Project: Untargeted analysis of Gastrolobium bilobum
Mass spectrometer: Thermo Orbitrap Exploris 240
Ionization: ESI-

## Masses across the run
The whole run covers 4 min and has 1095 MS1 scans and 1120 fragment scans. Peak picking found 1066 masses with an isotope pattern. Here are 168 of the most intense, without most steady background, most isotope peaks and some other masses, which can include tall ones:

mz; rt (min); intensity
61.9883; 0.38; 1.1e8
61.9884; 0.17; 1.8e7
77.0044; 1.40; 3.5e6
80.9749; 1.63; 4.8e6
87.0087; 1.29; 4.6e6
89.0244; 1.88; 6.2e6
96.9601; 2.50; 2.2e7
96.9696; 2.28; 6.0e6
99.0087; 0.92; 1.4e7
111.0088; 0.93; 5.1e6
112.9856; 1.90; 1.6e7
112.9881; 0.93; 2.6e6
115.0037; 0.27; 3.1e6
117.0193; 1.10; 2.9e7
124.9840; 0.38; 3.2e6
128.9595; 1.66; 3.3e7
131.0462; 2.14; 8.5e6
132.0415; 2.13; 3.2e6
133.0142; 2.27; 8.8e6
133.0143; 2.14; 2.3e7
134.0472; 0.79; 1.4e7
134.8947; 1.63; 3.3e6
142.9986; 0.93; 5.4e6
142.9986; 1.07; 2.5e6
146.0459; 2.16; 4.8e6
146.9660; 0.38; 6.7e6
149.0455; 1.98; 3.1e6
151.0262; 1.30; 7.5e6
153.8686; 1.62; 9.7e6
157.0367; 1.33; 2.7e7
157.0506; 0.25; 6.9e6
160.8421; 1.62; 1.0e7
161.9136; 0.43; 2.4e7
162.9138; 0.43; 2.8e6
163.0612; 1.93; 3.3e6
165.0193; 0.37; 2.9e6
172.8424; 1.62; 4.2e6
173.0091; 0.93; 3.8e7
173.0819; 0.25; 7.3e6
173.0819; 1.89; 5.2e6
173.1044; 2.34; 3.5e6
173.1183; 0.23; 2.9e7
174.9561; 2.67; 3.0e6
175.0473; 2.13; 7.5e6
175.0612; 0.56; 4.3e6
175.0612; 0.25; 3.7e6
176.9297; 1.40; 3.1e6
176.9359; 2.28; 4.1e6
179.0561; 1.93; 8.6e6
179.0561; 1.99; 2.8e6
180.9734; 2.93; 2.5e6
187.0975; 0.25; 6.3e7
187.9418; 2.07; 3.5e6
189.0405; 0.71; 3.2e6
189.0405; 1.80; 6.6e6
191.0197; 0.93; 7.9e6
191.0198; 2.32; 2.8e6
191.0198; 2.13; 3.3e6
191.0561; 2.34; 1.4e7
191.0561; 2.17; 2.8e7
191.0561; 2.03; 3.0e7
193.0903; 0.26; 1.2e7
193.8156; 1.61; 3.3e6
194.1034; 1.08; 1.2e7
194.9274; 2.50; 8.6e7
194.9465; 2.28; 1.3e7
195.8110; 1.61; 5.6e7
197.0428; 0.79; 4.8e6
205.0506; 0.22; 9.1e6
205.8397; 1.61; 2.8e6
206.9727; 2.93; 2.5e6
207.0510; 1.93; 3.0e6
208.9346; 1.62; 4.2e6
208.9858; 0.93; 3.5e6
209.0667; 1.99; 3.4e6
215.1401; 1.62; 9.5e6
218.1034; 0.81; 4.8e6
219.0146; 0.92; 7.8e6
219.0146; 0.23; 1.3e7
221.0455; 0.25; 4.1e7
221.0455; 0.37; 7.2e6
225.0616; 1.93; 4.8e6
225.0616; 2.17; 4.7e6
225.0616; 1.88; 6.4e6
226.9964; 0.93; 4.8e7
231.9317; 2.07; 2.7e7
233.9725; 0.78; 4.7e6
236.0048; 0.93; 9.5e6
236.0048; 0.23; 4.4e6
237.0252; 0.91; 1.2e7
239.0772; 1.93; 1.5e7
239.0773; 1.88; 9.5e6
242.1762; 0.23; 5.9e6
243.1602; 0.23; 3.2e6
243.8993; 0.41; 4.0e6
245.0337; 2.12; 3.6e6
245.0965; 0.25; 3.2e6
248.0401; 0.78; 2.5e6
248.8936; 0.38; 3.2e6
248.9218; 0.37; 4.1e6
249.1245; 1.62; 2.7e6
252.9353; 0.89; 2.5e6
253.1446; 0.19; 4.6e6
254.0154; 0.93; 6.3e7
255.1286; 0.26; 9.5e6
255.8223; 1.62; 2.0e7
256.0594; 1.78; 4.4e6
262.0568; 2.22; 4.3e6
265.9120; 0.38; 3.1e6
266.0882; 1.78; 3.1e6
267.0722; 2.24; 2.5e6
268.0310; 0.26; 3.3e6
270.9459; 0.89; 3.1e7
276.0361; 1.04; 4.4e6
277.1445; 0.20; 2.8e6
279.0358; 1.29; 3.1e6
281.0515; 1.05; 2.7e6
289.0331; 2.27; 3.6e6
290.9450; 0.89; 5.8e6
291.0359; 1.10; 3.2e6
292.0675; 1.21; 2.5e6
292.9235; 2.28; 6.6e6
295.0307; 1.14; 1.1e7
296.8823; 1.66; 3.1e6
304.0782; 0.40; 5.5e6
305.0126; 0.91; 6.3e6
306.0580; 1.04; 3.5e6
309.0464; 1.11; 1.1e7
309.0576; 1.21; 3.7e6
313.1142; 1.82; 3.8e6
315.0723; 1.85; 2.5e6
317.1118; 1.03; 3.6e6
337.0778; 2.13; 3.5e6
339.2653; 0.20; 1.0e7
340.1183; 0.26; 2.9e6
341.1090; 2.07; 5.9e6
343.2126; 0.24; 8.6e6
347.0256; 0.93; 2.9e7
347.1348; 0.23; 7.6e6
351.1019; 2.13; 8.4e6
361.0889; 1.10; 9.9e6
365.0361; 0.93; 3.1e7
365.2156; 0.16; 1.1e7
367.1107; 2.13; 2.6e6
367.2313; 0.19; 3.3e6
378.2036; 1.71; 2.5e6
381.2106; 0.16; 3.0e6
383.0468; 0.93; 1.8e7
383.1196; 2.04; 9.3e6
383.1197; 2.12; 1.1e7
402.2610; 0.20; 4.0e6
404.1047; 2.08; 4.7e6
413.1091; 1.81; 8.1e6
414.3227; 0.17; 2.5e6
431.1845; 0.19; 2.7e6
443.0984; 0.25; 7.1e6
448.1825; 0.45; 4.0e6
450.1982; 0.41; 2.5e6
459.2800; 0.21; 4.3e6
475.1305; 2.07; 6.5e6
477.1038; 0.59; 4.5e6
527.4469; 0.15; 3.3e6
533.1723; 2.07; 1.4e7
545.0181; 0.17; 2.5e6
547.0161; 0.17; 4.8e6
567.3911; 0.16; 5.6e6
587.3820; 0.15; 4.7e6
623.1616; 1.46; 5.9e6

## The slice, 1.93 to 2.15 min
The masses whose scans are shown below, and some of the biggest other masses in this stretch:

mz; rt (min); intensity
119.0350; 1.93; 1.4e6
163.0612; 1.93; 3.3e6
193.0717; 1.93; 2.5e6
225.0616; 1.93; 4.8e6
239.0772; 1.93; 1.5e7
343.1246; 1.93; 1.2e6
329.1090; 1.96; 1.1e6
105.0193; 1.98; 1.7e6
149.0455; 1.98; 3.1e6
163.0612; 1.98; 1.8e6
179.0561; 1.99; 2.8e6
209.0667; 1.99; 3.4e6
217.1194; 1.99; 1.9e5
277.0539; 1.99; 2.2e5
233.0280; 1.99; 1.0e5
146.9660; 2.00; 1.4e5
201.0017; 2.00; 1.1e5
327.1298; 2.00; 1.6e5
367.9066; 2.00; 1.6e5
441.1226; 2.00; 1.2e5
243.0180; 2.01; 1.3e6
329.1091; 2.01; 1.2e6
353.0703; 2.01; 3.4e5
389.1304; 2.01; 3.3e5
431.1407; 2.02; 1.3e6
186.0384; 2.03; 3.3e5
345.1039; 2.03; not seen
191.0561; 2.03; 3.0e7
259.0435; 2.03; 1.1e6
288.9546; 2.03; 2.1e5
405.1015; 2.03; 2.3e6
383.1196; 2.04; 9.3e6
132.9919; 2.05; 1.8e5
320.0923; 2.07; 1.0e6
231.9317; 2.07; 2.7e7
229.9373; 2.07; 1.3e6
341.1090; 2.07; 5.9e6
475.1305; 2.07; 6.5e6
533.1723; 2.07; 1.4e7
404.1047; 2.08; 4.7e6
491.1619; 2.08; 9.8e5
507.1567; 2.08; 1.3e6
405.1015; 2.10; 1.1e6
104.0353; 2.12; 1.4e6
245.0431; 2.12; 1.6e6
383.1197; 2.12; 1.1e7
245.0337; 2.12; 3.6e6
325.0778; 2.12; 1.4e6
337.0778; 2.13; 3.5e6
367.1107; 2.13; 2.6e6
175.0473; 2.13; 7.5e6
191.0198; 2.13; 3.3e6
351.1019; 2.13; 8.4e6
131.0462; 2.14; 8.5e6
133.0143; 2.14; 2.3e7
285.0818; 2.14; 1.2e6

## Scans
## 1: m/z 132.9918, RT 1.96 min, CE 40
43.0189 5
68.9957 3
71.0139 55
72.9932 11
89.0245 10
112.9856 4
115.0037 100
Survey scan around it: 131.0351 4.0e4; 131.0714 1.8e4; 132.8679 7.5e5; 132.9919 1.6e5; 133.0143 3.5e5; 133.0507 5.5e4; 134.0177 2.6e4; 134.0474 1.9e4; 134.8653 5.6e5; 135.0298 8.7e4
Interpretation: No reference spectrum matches. Formula: undetermined. Small ions: 71.0139 C3H3O2-. The spectrum may be mixed.

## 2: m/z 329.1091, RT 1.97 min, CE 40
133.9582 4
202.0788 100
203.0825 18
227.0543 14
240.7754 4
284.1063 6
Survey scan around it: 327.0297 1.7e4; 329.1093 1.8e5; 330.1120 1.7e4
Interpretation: Ion formula C11H21O11-; adduct and structure open. This scan alone may not settle the call. Some main peaks are unassigned, so the spectrum may be mixed.

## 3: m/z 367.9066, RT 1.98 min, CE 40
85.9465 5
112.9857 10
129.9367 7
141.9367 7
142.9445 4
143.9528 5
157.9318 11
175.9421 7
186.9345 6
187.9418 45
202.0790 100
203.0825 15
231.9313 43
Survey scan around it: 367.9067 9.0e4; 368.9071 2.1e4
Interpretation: Likely inorganic or metal-containing ion.

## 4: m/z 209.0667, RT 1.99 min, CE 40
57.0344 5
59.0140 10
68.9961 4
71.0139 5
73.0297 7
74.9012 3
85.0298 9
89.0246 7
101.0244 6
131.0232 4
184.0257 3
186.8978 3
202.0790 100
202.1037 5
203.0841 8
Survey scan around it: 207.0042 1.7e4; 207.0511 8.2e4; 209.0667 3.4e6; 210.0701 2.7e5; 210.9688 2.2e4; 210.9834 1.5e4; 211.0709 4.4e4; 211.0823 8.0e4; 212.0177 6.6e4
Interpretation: Ion formula C7H13O7-; adduct and structure open. Some main peaks are unassigned, so the spectrum may be mixed.

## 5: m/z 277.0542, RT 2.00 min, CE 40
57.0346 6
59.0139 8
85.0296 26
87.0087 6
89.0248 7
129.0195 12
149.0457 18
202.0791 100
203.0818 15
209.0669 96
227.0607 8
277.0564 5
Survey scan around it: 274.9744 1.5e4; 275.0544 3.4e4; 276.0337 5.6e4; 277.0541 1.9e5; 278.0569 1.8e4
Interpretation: Ion formula C8H14NaO9-; adduct and structure open. This ion alone may not settle the call.
Peak formulas, by exact mass: 277.0564 = precursor; 209.0669 = C7H13O7- (loss of CHNaO2); 149.0457 = C5H9O5-; 129.0195 = C5H5O4-; 89.0248 = C3H5O3-; 87.0087 = C3H3O3-; 85.0296 = C4H5O2-; 59.0139 = C2H3O2-; 57.0346 = C3H5O-

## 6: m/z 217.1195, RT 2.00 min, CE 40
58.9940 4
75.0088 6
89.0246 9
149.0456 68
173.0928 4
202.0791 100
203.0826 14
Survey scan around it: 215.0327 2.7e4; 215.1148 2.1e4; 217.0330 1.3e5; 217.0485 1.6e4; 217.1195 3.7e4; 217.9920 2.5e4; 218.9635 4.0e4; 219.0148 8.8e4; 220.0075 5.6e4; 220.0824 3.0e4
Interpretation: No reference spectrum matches. Formula: undetermined. Small ions: 89.0246 C3H5O3-, 75.0088 C2H3O3-. The spectrum may be mixed.

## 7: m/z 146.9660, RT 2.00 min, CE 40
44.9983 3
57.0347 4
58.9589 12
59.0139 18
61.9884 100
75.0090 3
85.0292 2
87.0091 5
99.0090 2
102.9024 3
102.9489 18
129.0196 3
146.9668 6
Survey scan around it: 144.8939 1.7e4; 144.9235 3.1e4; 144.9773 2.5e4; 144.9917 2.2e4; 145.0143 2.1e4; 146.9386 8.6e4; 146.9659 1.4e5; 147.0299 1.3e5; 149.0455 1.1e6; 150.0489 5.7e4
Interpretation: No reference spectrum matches. Formula: undetermined. The spectrum may be mixed.

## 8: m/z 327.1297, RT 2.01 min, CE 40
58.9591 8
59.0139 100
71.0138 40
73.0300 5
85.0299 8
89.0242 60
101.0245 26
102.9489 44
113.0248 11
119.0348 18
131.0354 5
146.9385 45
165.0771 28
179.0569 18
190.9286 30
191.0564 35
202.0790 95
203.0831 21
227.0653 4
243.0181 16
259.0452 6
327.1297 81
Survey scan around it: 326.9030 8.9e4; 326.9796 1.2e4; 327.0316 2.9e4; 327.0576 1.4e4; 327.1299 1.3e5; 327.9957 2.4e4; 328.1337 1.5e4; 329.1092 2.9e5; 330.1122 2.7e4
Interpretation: Ion formula C12H23O10-; adduct and structure open.
Peak formulas, by exact mass: 327.1297 = precursor; 191.0564 = C7H11O6-; 179.0569 = C6H11O6-; 165.0771 = C6H13O5-; 131.0354 = C5H7O4-; 119.0348 = C4H7O4-; 113.0248 = C5H5O3-; 101.0245 = C4H5O3-; 89.0242 = C3H5O3-; 85.0299 = C4H5O2-; 73.0300 = C3H5O2-; 71.0138 = C3H3O2-; 59.0139 = C2H3O2-

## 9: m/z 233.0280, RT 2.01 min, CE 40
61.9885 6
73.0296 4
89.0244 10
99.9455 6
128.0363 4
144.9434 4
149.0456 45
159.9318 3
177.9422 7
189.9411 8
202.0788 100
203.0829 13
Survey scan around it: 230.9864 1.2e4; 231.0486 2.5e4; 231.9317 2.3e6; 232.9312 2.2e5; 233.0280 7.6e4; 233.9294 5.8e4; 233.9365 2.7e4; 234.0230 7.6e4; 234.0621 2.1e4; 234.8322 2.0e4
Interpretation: Tentative composition C6H10NaO8-. This ion alone may not settle the call. Some main peaks are unassigned, so the spectrum may be mixed. The spectrum may be mixed.

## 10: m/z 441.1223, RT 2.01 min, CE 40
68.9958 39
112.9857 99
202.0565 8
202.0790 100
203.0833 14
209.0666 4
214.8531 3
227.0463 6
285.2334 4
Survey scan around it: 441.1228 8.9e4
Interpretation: Ion formula C14H24F3O12-; adduct and structure open. This ion alone may not settle the call.
Peak formulas, by exact mass: 112.9857 = C2F3O2-; 68.9958 = CF3-

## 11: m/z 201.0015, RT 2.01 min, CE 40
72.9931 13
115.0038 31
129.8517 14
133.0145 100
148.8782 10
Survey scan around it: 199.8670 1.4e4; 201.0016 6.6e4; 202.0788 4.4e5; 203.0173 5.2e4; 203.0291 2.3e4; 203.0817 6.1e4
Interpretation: [M-H+HCOONa]- of C4H6O5; best candidate, uncertain: Malic acid, O=C(O)CC(O)C(=O)O. This ion alone may not settle the call.
Peak formulas, by exact mass: 133.0145 = C4H5O5- (loss of CHNaO2); 115.0038 = C4H3O4- (loss of CH3NaO3); 72.9931 = C2HO3-

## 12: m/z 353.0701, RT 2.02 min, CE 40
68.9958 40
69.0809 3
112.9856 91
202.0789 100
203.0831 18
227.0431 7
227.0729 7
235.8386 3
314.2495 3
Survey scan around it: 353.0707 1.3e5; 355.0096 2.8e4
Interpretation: Ion formula C10H16F3O10-; adduct and structure open. This ion alone may not settle the call.
Peak formulas, by exact mass: 227.0729 = C8H13F2O5-; 112.9856 = C2F3O2-; 68.9958 = CF3-

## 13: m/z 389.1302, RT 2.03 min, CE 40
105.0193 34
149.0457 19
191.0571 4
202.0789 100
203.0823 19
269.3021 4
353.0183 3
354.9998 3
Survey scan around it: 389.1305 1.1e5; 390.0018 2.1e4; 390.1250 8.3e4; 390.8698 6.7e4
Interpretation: Tentative composition C13H25O13-. This ion alone may not settle the call. Some main peaks are unassigned, so the spectrum may be mixed.

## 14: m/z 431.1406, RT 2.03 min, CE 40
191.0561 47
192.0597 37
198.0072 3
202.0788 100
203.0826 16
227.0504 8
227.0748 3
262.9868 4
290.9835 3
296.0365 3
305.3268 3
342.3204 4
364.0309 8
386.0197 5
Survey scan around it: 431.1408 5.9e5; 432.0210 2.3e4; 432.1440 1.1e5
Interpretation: Tentative composition C15H27O14-. This ion alone may not settle the call. Some main peaks are unassigned, so the spectrum may be mixed.

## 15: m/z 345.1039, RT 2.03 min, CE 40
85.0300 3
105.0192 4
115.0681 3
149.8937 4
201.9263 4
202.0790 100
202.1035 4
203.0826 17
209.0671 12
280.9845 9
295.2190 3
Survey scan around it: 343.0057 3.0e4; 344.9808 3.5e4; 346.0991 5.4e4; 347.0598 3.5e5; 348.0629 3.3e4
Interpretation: Tentative composition C11H21O12-. This ion alone may not settle the call. Some main peaks are unassigned, so the spectrum may be mixed.

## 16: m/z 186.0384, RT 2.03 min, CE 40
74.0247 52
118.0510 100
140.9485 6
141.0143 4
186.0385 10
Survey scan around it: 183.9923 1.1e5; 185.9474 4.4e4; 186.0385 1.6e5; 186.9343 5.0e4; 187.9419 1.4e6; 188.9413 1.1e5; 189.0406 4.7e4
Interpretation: [M-H+HCOONa]- of C4H9NO3; best candidate, uncertain: threonine, CC(O)C(N)C(=O)O. This ion alone may not settle the call.
Peak formulas, by exact mass: 186.0385 = precursor; 118.0510 = C4H8NO3- (loss of CHNaO2); 74.0247 = C2H4NO2-

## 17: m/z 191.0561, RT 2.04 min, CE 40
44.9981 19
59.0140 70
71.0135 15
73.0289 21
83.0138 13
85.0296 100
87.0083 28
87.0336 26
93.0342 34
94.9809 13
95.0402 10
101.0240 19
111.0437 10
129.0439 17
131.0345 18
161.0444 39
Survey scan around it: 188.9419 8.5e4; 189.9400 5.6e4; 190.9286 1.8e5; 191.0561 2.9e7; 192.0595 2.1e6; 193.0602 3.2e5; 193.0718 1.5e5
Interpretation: Ion formula C7H11O6-; adduct and structure open. This scan alone may not settle the call.
Peak formulas, by exact mass: 131.0345 = C5H7O4- (loss of C2H4O2); 101.0240 = C4H5O3- (loss of C3H6O3); 93.0342 = C6H5O-; 87.0083 = C3H3O3-; 85.0296 = C4H5O2-; 83.0138 = C4H3O2-; 73.0289 = C3H5O2-; 71.0135 = C3H3O2-; 59.0140 = C2H3O2-; 44.9981 = CHO2-

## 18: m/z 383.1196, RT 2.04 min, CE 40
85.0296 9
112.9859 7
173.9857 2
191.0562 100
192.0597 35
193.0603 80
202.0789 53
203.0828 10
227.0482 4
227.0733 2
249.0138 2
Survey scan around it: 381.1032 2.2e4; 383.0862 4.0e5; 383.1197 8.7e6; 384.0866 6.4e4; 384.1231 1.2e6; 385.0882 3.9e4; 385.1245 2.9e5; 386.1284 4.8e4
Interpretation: Elutes with scan 17, and together they fit one molecule, C7H12O6, as [M-H]- there and [2M-H]- here. The ion is then C14H23O12-.

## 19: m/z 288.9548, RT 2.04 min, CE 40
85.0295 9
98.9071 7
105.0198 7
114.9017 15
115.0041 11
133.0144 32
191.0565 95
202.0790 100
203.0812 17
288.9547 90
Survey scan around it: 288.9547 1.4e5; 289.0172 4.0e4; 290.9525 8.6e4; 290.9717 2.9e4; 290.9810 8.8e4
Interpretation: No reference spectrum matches. Formula: undetermined. Small ions: 85.0295 C4H5O2-.

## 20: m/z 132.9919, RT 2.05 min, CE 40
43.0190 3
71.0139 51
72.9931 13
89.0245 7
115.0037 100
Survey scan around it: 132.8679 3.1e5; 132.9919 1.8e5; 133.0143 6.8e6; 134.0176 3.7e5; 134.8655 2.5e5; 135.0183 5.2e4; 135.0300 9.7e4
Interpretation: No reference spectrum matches. Formula: undetermined. Small ions: 71.0139 C3H3O2-. The spectrum may be mixed.

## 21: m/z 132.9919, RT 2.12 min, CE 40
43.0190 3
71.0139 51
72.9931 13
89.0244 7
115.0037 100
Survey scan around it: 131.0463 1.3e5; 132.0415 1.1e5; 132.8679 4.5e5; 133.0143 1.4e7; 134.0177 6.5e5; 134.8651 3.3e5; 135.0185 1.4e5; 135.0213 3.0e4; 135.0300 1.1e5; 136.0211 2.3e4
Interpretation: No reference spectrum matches. Formula: undetermined. Small ions: 71.0139 C3H3O2-. The spectrum may be mixed.

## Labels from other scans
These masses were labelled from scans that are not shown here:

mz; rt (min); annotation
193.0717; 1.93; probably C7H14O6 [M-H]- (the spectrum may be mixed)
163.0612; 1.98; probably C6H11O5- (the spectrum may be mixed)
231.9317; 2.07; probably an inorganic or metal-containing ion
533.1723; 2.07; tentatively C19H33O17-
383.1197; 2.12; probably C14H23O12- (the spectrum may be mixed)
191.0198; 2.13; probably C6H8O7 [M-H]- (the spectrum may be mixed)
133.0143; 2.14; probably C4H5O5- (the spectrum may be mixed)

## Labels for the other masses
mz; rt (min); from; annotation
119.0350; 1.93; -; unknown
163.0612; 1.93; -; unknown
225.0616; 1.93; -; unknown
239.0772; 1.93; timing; probably [M+HCOO]- of the molecule that gives 193.0717 (C7H14O6)
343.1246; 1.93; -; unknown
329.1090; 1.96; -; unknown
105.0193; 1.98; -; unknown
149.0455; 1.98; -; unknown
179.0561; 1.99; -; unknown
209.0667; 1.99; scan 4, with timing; probably [M+HCOO]- of the molecule that gives 163.0612 (C6H12O5)
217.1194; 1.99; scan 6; unknown
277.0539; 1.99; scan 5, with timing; probably C8H14NaO9-, though it may just be [M+CF3COO]- of the molecule that gives 163.0612 (C6H12O5)
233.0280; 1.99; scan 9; tentatively C6H10NaO8- (the spectrum may be mixed)
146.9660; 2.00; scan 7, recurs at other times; unknown (perhaps background, or a peak's tail)
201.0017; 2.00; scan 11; tentatively Malic acid, C4H6O5 [M-H+HCOONa]-
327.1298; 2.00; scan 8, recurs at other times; C12H23O10- (perhaps background, or a peak's tail)
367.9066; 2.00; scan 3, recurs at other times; probably an inorganic or metal-containing ion (perhaps background, or a peak's tail)
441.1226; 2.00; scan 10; probably C14H24F3O12-
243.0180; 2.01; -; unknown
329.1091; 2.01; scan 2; probably C11H21O11- (the spectrum may be mixed)
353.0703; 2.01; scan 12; probably C10H16F3O10-
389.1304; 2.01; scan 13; tentatively C13H25O13- (the spectrum may be mixed)
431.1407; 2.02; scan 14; tentatively C15H27O14- (the spectrum may be mixed)
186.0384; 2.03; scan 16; tentatively threonine, C4H9NO3 [M-H+HCOONa]-
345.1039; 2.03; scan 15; tentatively C11H21O12- (the spectrum may be mixed) (not in the survey scan, so doubtful)
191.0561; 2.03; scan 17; probably C7H11O6-, which with 259.0435, 383.1196 and 405.1015 fits [M-H]- of C7H12O6
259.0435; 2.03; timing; probably [M-H+HCOONa]- of the molecule that gives 191.0561 (C7H12O6)
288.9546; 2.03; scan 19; unknown
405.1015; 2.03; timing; probably [2M+Na-2H]- of the molecule that gives 191.0561 (C7H12O6)
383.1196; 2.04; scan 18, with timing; probably [2M-H]- of the molecule that gives 191.0561 (C7H12O6)
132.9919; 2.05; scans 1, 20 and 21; unknown
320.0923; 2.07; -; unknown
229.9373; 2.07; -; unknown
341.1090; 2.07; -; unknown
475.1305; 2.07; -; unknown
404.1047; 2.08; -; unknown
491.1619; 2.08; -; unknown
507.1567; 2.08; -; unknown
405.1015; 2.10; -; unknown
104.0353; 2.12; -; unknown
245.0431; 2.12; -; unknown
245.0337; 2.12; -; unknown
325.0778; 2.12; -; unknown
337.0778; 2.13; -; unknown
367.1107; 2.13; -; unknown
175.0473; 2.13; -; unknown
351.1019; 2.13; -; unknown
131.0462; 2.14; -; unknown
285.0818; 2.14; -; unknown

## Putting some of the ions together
- At 1.93 min, 2 masses probably come from one molecule, C7H14O6: 193.0717 [M-H]- and 239.0772 [M+HCOO]-.
- At 1.98 min, 2 masses probably come from one molecule, C6H12O5: 163.0612 [M-H]- and 209.0667 [M+HCOO]-.
- At 2.03 min, 4 masses probably come from one molecule, C7H12O6: 191.0561 [M-H]-, 259.0435 [M-H+HCOONa]-, 383.1196 [2M-H]- and 405.1015 [2M+Na-2H]-.